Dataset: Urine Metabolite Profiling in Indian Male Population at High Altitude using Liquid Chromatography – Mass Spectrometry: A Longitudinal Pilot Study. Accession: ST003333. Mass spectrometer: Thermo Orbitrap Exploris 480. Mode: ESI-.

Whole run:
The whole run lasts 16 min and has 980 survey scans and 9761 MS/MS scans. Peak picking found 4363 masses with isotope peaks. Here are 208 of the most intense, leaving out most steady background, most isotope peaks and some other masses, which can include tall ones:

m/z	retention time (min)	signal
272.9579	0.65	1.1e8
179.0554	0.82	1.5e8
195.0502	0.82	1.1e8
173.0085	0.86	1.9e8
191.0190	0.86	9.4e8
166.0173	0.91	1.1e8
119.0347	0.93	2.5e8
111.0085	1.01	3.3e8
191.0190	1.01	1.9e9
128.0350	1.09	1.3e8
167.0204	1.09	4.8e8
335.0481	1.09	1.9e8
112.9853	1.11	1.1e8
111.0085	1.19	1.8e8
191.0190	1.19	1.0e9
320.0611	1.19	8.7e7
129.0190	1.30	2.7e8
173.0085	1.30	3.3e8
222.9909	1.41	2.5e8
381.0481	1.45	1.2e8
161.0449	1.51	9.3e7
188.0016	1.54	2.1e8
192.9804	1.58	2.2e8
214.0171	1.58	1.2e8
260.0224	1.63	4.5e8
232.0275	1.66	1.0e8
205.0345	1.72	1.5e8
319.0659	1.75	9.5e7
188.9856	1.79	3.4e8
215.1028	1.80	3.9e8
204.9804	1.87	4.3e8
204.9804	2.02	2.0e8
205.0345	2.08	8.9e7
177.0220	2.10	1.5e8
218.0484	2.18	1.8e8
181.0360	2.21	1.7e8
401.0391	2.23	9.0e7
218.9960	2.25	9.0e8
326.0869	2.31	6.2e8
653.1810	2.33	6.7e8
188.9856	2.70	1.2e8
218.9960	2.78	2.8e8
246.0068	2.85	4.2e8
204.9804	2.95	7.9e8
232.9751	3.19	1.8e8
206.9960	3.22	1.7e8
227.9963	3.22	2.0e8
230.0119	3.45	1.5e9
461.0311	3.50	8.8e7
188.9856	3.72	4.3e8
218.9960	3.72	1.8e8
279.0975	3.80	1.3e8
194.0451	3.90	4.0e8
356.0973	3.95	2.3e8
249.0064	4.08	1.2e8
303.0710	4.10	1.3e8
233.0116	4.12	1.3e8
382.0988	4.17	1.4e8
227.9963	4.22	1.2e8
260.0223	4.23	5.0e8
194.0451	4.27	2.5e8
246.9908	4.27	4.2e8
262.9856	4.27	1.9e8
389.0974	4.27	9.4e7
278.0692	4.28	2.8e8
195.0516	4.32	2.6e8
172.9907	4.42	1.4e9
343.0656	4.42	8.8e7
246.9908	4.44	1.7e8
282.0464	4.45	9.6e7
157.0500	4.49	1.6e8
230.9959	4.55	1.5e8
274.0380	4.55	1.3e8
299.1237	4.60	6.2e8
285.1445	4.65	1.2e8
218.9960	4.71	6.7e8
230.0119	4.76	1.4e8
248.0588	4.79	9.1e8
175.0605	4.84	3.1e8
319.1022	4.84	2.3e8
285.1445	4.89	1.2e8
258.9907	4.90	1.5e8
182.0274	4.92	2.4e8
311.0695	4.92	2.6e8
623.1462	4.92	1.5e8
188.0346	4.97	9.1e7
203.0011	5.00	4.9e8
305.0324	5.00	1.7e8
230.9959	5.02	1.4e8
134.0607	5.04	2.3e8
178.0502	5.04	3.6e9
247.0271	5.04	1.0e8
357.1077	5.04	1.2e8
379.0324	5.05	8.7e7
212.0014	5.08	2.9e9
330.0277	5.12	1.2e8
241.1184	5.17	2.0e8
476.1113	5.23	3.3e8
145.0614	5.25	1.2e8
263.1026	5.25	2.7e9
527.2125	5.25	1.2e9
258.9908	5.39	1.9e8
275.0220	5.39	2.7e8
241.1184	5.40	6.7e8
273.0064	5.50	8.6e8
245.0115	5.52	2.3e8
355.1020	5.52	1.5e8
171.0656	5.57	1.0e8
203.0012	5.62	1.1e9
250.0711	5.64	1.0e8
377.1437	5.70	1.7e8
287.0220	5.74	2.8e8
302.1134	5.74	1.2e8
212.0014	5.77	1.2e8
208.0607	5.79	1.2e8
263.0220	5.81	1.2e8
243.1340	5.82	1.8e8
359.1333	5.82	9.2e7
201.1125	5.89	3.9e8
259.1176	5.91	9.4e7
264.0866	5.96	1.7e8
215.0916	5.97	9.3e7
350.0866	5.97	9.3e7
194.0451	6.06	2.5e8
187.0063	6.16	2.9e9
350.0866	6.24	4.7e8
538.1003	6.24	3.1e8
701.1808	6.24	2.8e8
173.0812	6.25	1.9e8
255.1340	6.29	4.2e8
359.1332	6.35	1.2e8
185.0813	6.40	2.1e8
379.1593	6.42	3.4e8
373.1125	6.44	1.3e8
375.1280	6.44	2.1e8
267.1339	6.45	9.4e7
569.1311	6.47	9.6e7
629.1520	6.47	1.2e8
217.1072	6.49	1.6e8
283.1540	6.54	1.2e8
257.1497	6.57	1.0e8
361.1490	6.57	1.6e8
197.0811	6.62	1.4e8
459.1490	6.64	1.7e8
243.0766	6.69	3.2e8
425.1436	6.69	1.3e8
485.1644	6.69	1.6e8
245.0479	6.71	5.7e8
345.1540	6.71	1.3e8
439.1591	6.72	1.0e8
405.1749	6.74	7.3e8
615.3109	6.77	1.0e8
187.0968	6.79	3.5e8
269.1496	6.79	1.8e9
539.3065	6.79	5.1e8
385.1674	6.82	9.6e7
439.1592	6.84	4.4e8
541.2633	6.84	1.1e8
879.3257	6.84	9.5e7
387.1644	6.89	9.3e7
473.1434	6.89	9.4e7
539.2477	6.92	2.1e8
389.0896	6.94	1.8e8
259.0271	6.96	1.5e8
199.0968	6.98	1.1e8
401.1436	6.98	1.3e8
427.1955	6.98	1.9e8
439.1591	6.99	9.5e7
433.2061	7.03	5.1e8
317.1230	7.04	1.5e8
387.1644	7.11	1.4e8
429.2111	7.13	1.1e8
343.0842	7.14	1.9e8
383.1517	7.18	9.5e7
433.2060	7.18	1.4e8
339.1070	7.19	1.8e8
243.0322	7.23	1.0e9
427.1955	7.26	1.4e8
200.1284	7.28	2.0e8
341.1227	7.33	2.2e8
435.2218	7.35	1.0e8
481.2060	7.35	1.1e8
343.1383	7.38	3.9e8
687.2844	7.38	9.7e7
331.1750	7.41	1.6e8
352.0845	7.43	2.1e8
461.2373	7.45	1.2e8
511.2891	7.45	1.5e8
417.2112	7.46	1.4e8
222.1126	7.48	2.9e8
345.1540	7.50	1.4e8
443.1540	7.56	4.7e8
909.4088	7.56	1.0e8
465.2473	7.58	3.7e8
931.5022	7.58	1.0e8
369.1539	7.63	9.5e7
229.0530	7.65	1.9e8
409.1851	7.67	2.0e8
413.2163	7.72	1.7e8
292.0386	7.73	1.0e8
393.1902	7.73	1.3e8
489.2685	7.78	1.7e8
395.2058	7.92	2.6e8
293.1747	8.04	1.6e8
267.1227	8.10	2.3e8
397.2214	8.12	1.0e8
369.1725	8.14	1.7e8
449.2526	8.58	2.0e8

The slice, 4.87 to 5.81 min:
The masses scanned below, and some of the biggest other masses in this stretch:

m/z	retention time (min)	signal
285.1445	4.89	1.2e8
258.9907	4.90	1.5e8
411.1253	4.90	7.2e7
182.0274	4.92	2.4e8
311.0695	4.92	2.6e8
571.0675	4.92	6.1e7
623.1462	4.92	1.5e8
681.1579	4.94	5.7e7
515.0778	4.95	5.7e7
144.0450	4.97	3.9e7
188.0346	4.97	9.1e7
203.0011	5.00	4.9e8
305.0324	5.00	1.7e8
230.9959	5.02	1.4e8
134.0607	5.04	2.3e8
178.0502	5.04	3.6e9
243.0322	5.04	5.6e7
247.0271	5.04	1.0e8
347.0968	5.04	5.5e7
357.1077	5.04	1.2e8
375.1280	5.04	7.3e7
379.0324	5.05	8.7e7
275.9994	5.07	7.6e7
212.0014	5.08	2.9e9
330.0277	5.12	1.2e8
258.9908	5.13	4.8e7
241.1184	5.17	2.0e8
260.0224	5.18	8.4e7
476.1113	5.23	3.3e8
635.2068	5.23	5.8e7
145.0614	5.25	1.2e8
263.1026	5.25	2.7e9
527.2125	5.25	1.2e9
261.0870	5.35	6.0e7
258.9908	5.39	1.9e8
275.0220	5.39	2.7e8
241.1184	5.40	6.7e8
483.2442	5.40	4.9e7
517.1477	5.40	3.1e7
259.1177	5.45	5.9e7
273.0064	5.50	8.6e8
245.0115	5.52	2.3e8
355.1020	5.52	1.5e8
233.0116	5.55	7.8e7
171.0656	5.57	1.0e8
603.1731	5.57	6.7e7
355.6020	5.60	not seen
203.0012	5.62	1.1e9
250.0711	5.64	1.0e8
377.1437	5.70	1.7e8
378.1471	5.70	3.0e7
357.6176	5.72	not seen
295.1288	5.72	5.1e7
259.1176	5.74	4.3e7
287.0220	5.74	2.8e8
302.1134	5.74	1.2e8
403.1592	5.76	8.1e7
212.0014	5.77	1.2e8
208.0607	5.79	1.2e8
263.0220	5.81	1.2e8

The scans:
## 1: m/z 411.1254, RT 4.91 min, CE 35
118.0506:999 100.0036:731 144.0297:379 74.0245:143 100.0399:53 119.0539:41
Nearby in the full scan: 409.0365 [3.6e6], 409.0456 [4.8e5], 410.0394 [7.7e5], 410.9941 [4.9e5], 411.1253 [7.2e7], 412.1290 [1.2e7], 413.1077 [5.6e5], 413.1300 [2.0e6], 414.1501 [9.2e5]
[M-H]- of C15H20N6O8, probably N6-Threonylcarbamoyladenosine, CC(O)C(NC(=O)Nc1ncnc2c1ncn2C1OC(CO)C(O)C1O)C(=O)O. (p = 0.86). Class: Purine nucleosides.
Peak formulas, by exact mass:
  m/z 144.0297 C5H6NO4- (*C(=O)NC(C(=O)O)C(C)O)
  m/z 118.0506 C4H8NO3- (*NC(C(=O)O)C(C)O)
  m/z 100.0399 C4H6NO2-
  m/z 100.0036 C3H2NO3-
  m/z 74.0245 C2H4NO2- glycinate
Structure candidates for C15H20N6O8 [M-H]-, most likely first:
  N6-Threonylcarbamoyladenosine, CC(O)C(NC(=O)Nc1ncnc2c1ncn2C1OC(CO)C(O)C1O)C(=O)O, p=0.86
  none of these, p=0.14

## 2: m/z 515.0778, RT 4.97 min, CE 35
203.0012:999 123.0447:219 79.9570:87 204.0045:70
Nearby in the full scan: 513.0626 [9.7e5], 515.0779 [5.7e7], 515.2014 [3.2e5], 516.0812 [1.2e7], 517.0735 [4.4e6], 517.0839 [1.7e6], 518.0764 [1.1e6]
Candidate ion formulas, none certain: C20H23N2O10S2- 0.55. If right, neutral C20H24N2O10S2, [M-H]-. Assuming C20H23N2O10S2-: fragment formulas: 203.0012 C7H7O5S-, 123.0447 C7H7O2-.

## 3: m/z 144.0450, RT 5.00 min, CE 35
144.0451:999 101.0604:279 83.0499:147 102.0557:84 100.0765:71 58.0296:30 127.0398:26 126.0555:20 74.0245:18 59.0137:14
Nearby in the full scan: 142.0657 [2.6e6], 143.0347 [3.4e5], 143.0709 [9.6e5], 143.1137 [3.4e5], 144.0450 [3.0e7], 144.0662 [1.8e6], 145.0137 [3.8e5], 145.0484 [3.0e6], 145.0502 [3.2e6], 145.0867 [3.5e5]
Tentative composition C9H6NO-.

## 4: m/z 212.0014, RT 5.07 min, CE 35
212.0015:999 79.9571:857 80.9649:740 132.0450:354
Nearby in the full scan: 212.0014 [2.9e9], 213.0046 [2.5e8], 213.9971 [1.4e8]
[M-H]- of C8H7NO4S; best candidate, uncertain: Indoxyl sulfate, O=S(=O)(O)Oc1c[nH]c2ccccc12. (p = 0.65).
Peak formulas, by exact mass:
  m/z 212.0015 C8H6NO4S- (precursor)
  m/z 132.0450 C8H6NO- (loss of SO3)
  m/z 80.9649 HO3S- (loss of C8H5NO)
Structure candidates for C8H7NO4S [M-H]-, most likely first:
  Indoxyl sulfate, O=S(=O)(O)Oc1c[nH]c2ccccc12, p=0.65
  O=S(=O)(O)Oc1ccc2[nH]ccc2c1 (in silico), p=0.03
  none of these, p=0.32

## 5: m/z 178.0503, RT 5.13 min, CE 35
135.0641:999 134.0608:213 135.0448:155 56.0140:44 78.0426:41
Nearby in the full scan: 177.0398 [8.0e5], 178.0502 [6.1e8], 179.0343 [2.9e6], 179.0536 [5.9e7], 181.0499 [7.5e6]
Ion formula C9H8NO3-; adduct and structure open. Some main peaks are unassigned, so the spectrum may be mixed.

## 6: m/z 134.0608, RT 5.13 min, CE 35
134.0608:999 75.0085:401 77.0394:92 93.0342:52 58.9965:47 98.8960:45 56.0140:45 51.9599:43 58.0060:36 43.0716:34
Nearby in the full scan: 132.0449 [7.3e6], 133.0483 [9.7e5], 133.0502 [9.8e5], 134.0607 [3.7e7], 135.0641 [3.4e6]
Elutes with scan 5, whose fragments include this mass, so it may be a piece formed before the scan. Going by this scan only: Ion formula C8H8NO-; adduct and structure open. This scan alone may not settle the call.

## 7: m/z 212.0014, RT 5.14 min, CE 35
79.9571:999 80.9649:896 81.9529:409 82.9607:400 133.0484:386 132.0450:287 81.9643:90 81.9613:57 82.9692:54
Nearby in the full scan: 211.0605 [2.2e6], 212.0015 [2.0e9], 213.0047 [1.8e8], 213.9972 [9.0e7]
[M-H]- of C8H7NO4S, probably Indoxyl sulfate, O=S(=O)(O)Oc1c[nH]c2ccccc12. (p = 0.87).
Peak formulas, by exact mass:
  m/z 132.0450 C8H6NO- (*Oc1c[nH]c2ccccc12)
  m/z 80.9649 HO3S- (loss of C8H5NO)
Structure candidates for C8H7NO4S [M-H]-, most likely first:
  Indoxyl sulfate, O=S(=O)(O)Oc1c[nH]c2ccccc12, p=0.87
  none of these, p=0.13

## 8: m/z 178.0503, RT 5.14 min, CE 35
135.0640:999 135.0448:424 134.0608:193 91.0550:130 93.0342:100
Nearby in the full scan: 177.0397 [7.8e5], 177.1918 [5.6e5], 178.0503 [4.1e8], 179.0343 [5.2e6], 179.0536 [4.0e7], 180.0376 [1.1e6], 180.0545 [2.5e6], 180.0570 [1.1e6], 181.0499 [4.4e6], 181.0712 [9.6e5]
Ion formula C9H8NO3-; adduct and structure open. Some main peaks are unassigned, so the spectrum may be mixed.

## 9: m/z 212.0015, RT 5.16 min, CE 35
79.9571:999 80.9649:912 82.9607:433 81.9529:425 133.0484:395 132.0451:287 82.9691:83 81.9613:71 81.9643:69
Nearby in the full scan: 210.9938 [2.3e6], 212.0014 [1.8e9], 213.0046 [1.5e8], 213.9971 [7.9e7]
[M-H]- of C8H7NO4S, probably Indoxyl sulfate, O=S(=O)(O)Oc1c[nH]c2ccccc12. (p = 0.87).
Peak formulas, by exact mass:
  m/z 132.0451 C8H6NO- (*Oc1c[nH]c2ccccc12)
  m/z 80.9649 HO3S- (loss of C8H5NO)
Structure candidates for C8H7NO4S [M-H]-, most likely first:
  Indoxyl sulfate, O=S(=O)(O)Oc1c[nH]c2ccccc12, p=0.87
  none of these, p=0.13

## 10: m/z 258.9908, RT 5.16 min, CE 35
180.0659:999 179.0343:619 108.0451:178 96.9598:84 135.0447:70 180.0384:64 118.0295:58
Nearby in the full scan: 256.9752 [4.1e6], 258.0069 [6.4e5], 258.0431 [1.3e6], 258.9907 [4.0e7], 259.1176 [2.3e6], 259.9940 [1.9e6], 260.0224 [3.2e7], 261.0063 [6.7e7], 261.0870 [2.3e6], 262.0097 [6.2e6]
Likely formula C9H8O7S ([M-H]-, ion C9H7O7S-). Some main peaks are unassigned, so the spectrum may be mixed.

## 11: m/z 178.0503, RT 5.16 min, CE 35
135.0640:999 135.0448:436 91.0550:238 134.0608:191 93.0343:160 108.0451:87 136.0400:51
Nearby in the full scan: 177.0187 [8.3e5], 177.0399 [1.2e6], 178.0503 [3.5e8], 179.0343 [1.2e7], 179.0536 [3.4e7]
Ion formula C9H8NO3-; adduct and structure open. (p = 0.99).
Peak formulas, by exact mass:
  m/z 136.0400 C7H6NO2- (loss of C2H2O)
  m/z 135.0448 C8H7O2- (loss of HNCO)
  m/z 134.0608 C8H8NO- (loss of CO2)
  m/z 108.0451 C6H6NO- (loss of C3H2O2)
  m/z 93.0343 C6H5O- (loss of C3H3NO2)
  m/z 91.0550 C7H7- (loss of C2HNO3)

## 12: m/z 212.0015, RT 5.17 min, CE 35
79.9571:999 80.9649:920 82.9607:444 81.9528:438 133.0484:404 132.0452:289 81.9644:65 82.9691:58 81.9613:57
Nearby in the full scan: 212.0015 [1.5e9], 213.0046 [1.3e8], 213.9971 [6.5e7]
[M-H]- of C8H7NO4S, probably Indoxyl sulfate, O=S(=O)(O)Oc1c[nH]c2ccccc12. (p = 0.87).
Peak formulas, by exact mass:
  m/z 132.0452 C8H6NO- (*Oc1c[nH]c2ccccc12)
  m/z 80.9649 HO3S- (loss of C8H5NO)
Structure candidates for C8H7NO4S [M-H]-, most likely first:
  Indoxyl sulfate, O=S(=O)(O)Oc1c[nH]c2ccccc12, p=0.87
  none of these, p=0.13

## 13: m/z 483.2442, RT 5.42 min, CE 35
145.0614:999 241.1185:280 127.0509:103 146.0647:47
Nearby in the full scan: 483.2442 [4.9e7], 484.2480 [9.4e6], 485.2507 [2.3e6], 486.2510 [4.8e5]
Tentative composition C22H35N4O8-. (p = 0.88).
Peak formulas, by exact mass:
  m/z 241.1185 C11H17N2O4-
  m/z 145.0614 C5H9N2O3-
  m/z 127.0509 C5H7N2O2-

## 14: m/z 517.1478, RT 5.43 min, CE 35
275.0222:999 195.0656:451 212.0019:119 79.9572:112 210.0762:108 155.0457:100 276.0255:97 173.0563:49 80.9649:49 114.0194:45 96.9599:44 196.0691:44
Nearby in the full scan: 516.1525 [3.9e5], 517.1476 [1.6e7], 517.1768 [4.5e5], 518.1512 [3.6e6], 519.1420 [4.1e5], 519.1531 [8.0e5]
Candidate ion formulas, none certain: C21H29N2O11S- 0.83. If right, neutral C21H30N2O11S, [M-H]-. Assuming C21H29N2O11S-: assigned product ions: 275.0222 C10H11O7S-, 212.0019 C8H6NO4S-, 210.0762 C10H12NO4-, 195.0656 C10H11O4-, 173.0563 C6H9N2O4-, 155.0457 C6H7N2O3-, 114.0194 C4H4NO3-, 96.9599 HO4S-, 80.9649 HO3S-.

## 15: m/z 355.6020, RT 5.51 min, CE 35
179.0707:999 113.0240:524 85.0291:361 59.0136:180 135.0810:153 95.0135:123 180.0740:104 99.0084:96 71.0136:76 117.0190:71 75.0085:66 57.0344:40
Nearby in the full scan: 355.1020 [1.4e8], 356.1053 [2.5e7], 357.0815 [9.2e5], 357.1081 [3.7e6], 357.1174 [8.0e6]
By mass alone: 135.0810 C9H11O-, 117.0190 C4H5O4-, 113.0240 C5H5O3-, 99.0084 C4H3O3-, 95.0135 C5H3O2-, 85.0291 C4H5O2-, 75.0085 C2H3O3-, 71.0136 C3H3O2-, 59.0136 C2H3O2-. Often a marker: 113.0240 (hexuronic acid or hexose fragment); isomers are possible.

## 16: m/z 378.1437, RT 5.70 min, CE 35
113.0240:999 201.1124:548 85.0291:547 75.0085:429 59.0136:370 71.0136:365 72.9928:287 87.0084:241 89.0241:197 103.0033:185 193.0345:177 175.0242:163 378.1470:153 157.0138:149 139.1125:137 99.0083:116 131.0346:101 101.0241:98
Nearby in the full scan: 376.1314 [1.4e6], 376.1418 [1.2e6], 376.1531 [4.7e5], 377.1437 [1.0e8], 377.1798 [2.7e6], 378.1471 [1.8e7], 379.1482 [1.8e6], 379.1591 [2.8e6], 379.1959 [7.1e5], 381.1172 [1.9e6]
By mass alone: 157.0138 C6H5O5-, 139.1125 C9H15O-, 131.0346 C5H7O4-, 113.0240 C5H5O3-, 103.0033 C3H3O4-, 101.0241 C4H5O3-, 99.0083 C4H3O3-, 89.0241 C3H5O3-, 87.0084 C3H3O3-, 85.0291 C4H5O2-, 75.0085 C2H3O3-, 72.9928 C2HO3-, 71.0136 C3H3O2-, 59.0136 C2H3O2-. Often a marker: 113.0240 (hexuronic acid or hexose fragment), 89.0241 (lactate); isomers are possible. Candidate ion formulas, none certain: C12H30NO8P2- 0.44.

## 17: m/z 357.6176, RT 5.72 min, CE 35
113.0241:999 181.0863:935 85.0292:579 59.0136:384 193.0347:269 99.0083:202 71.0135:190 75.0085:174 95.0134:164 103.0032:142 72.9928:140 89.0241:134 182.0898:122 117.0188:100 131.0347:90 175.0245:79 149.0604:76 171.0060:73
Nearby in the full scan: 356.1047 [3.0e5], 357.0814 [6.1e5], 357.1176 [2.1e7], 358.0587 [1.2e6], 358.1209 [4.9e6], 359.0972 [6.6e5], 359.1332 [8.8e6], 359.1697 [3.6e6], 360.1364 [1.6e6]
By mass alone: 131.0347 C5H7O4-, 117.0188 C4H5O4-, 113.0241 C5H5O3-, 103.0032 C3H3O4-, 99.0083 C4H3O3-, 95.0134 C5H3O2-, 89.0241 C3H5O3-, 85.0292 C4H5O2-, 75.0085 C2H3O3-, 72.9928 C2HO3-, 71.0135 C3H3O2-, 59.0136 C2H3O2-. Often a marker: 113.0241 (hexuronic acid or hexose fragment); isomers are possible.

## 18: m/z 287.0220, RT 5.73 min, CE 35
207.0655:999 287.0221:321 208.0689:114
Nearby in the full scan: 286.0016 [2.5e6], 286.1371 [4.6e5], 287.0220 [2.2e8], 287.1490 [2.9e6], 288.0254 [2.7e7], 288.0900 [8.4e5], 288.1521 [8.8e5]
Likely formula C11H12O7S ([M-H]-, ion C11H11O7S-). (p = 1.00).
Peak formulas, by exact mass:
  m/z 287.0221 C11H11O7S- (precursor)
  m/z 207.0655 C11H11O4- (loss of SO3)
Structure candidates for C11H12O7S [M-H]-, most likely first:
  O=C1CCC(Cc2ccc(OS(=O)(=O)O)c(O)c2)O1, p=0.19
  O=C1CCC(Cc2ccc(O)c(OS(=O)(=O)O)c2)O1, p=0.12
  none of these, p=0.69

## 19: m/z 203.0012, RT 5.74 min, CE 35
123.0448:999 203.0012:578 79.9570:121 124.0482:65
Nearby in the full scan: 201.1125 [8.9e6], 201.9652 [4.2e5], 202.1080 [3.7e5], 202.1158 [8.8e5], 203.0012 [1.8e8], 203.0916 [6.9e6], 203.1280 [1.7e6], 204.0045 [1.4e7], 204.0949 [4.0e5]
Likely formula C7H8O5S ([M-H]-, ion C7H7O5S-). (p = 0.99). Class: Organic sulfuric acids and derivatives.
Peak formulas, by exact mass:
  m/z 203.0012 C7H7O5S- (precursor)
  m/z 123.0448 C7H7O2- (loss of SO3)

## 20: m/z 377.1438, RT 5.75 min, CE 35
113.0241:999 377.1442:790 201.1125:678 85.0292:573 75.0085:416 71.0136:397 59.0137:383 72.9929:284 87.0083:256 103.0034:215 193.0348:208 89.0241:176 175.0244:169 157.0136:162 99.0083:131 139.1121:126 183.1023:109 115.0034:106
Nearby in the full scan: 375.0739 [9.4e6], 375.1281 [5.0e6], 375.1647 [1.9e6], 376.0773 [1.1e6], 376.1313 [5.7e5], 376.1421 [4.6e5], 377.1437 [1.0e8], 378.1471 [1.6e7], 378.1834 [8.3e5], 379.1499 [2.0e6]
Likely formula C16H26O10 ([M-H]-, ion C16H25O10-). (p = 0.98).
Peak formulas, by exact mass:
  m/z 377.1442 C16H25O10- (precursor)
  m/z 201.1125 C10H17O4- (loss of C6H8O6)
  m/z 193.0348 C6H9O7- (loss of C10H16O3)
  m/z 183.1023 C10H15O3- (loss of C6H10O7)
  m/z 175.0244 C6H7O6-
  m/z 157.0136 C6H5O5-
  m/z 139.1121 C9H15O-
  m/z 115.0034 C4H3O4-
  m/z 113.0241 C5H5O3-
  m/z 103.0034 C3H3O4-
  m/z 99.0083 C4H3O3-
  m/z 89.0241 C3H5O3-
  m/z 87.0083 C3H3O3-
  m/z 85.0292 C4H5O2-
  m/z 75.0085 C2H3O3-
  m/z 72.9929 C2HO3-
  m/z 71.0136 C3H3O2-
  m/z 59.0137 C2H3O2-

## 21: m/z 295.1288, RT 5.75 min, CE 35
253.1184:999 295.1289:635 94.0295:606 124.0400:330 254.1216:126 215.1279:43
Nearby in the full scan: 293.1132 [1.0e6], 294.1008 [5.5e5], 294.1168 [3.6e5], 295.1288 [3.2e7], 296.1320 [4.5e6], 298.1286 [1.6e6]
Likely formula C14H20N2O5 ([M-H]-, ion C14H19N2O5-). (p = 0.99). Class: Carboxylic acids and derivatives.
Peak formulas, by exact mass:
  m/z 295.1289 C14H19N2O5- (precursor)
  m/z 253.1184 C12H17N2O4- (loss of C2H2O)
  m/z 124.0400 C6H6NO2- (loss of C8H13NO3)
  m/z 94.0295 C5H4NO-
Structure candidates for C14H20N2O5 [M-H]-, most likely first:
  CC(=O)NC(CCCCn1c(C=O)ccc1CO)C(=O)O (in silico), p=0.19
  none of these, p=0.81

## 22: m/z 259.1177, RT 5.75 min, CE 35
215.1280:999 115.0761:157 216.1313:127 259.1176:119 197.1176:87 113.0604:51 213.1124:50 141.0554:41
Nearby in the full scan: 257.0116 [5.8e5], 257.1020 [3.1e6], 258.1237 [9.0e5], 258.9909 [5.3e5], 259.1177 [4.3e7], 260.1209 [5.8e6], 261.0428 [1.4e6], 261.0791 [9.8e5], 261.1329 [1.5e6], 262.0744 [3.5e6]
Ion formula C12H19O6-; adduct and structure open. (p = 1.00).
Peak formulas, by exact mass:
  m/z 259.1176 C12H19O6- (precursor)
  m/z 215.1280 C11H19O4- (loss of CO2)
  m/z 213.1124 C11H17O4- (loss of CH2O2)
  m/z 197.1176 C11H17O3- (loss of CH2O3)
  m/z 141.0554 C7H9O3- (loss of C5H10O3)
  m/z 115.0761 C6H11O2- (loss of C6H8O4)
  m/z 113.0604 C6H9O2- (loss of C6H10O4)

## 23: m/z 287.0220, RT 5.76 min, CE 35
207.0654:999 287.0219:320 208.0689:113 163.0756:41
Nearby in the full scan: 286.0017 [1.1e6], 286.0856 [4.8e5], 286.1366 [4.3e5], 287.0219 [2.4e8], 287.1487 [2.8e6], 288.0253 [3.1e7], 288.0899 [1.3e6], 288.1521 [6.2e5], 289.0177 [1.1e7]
Likely formula C11H12O7S ([M-H]-, ion C11H11O7S-). (p = 1.00).
Peak formulas, by exact mass:
  m/z 287.0219 C11H11O7S- (precursor)
  m/z 207.0654 C11H11O4- (loss of SO3)
  m/z 163.0756 C10H11O2- (loss of CO5S)
Structure candidates for C11H12O7S [M-H]-, most likely first:
  O=C1CCC(Cc2ccc(OS(=O)(=O)O)c(O)c2)O1, p=0.19
  O=C1CCC(Cc2ccc(O)c(OS(=O)(=O)O)c2)O1, p=0.12
  none of these, p=0.69

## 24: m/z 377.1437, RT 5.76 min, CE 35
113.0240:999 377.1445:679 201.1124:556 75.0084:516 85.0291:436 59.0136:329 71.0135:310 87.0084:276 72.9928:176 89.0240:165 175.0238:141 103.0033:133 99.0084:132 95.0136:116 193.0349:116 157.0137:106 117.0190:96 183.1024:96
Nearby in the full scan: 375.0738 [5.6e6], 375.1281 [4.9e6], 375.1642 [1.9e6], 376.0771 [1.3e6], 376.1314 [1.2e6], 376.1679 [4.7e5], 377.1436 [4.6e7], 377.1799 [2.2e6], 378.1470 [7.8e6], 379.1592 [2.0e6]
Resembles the [M-H]- spectrum of alpha-CEHC glucuronide (Cc1c(C)c2c(c(C)c1OC1OC(C(=O)O)C(O)C(O)C1O)CCC(C)(CCC(=O)O)O2, m/z 453.1766); the precursor differs by -C6H4. Formula C16H26O10, [M-H]-. The formula is firmer than the structure.
Peak formulas, by exact mass:
  m/z 377.1445 C16H25O10- (precursor)
  m/z 201.1124 C10H17O4- (loss of C6H8O6)
  m/z 175.0238 C6H7O6-
  m/z 117.0190 C4H5O4-
  m/z 113.0240 C5H5O3-
  m/z 103.0033 C3H3O4-
  m/z 99.0084 C4H3O3-
  m/z 95.0136 C5H3O2-
  m/z 87.0084 C3H3O3-
  m/z 85.0291 C4H5O2-
  m/z 75.0084 C2H3O3-
  m/z 72.9928 C2HO3-
  m/z 71.0135 C3H3O2-
  m/z 59.0136 C2H3O2-

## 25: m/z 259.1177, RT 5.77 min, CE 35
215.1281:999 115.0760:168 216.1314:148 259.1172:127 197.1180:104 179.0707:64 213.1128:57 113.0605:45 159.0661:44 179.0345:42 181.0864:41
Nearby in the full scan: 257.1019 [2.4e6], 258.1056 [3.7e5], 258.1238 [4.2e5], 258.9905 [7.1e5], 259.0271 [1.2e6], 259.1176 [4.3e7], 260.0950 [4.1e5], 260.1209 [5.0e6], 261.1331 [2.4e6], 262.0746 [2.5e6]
Ion formula C12H19O6-; adduct and structure open. (p = 1.00).
Peak formulas, by exact mass:
  m/z 259.1172 C12H19O6- (precursor)
  m/z 215.1281 C11H19O4- (loss of CO2)
  m/z 213.1128 C11H17O4- (loss of CH2O2)
  m/z 197.1180 C11H17O3- (loss of CH2O3)
  m/z 181.0864 C10H13O3- (loss of C2H6O3)
  m/z 179.0707 C10H11O3-
  m/z 179.0345 C9H7O4-
  m/z 159.0661 C7H11O4- (loss of C5H8O2)
  m/z 115.0760 C6H11O2- (loss of C6H8O4)
  m/z 113.0605 C6H9O2- (loss of C6H10O4)

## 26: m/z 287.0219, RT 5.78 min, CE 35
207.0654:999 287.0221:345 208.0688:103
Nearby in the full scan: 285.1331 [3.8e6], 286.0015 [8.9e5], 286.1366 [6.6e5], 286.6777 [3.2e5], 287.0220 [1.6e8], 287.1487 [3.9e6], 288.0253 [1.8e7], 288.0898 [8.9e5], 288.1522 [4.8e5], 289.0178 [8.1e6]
Likely formula C11H12O7S ([M-H]-, ion C11H11O7S-). (p = 1.00).
Peak formulas, by exact mass:
  m/z 287.0221 C11H11O7S- (precursor)
  m/z 207.0654 C11H11O4- (loss of SO3)
Structure candidates for C11H12O7S [M-H]-, most likely first:
  O=C1CCC(Cc2ccc(OS(=O)(=O)O)c(O)c2)O1, p=0.19
  O=C1CCC(Cc2ccc(O)c(OS(=O)(=O)O)c2)O1, p=0.12
  none of these, p=0.69

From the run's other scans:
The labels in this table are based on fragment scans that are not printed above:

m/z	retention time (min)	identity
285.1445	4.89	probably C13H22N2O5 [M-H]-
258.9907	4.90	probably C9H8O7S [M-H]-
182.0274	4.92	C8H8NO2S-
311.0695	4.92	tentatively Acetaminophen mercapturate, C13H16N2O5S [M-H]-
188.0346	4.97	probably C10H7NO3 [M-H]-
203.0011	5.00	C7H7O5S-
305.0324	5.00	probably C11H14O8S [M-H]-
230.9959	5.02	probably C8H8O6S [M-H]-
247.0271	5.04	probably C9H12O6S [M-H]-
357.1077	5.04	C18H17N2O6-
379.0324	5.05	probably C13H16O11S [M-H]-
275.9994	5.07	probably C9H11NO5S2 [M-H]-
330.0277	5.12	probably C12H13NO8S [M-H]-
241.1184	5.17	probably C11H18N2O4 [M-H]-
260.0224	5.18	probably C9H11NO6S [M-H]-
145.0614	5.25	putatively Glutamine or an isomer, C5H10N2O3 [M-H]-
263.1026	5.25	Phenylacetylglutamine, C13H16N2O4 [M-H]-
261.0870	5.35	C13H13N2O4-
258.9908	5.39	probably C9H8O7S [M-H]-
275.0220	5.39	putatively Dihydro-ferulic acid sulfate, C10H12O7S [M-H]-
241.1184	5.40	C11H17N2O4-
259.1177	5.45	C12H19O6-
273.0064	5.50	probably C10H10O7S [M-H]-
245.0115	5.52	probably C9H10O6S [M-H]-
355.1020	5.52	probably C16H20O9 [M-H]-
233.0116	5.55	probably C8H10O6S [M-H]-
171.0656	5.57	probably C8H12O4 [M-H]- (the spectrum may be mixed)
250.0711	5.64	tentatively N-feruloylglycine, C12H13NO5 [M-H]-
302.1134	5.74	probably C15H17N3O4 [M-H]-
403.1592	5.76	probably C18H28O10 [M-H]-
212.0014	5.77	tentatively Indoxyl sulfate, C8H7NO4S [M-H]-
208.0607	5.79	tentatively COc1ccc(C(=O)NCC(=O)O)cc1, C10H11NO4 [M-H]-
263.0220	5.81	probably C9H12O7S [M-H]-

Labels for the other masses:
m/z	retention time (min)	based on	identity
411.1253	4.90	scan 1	likely N6-Threonylcarbamoyladenosine, C15H20N6O8 [M-H]-
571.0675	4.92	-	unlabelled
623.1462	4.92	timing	probably [2M-H]- of the molecule that gives 311.0695 (tentatively Acetaminophen mercapturate)
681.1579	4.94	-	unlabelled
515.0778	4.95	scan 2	unlabelled
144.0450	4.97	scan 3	tentatively C9H6NO-
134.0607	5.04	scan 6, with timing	C8H8NO-, probably an in-source fragment of the molecule that gives 178.0502 (C9H8NO3-)
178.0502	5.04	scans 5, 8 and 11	probably C9H8NO3- (the spectrum may be mixed)
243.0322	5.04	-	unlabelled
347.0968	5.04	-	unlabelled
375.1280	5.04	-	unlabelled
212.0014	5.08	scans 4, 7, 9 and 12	likely Indoxyl sulfate, C8H7NO4S [M-H]-
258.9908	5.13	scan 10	probably C9H8O7S [M-H]- (the spectrum may be mixed)
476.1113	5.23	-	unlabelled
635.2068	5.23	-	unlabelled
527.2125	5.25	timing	probably [2M-H]- of the molecule that gives 263.1026 (Phenylacetylglutamine)
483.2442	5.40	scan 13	tentatively C22H35N4O8-
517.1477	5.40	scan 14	unlabelled
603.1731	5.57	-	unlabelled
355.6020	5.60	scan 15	unlabelled
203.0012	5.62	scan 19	probably C7H8O5S [M-H]-
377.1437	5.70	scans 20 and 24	probably C16H26O10 [M-H]-
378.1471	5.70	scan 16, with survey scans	probably an isotope peak of 377.1437
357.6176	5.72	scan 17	unlabelled
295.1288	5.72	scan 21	probably C14H20N2O5 [M-H]-
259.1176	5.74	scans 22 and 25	C12H19O6-
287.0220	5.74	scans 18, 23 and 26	probably C11H12O7S [M-H]-

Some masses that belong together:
- At 4.92 min, 2 masses probably come from one molecule, tentatively Acetaminophen mercapturate (C13H16N2O5S): 311.0695 [M-H]- and 623.1462 [2M-H]-.
- At 5.25 min, 2 masses probably come from one molecule, Phenylacetylglutamine (C13H16N2O4): 263.1026 [M-H]- and 527.2125 [2M-H]-.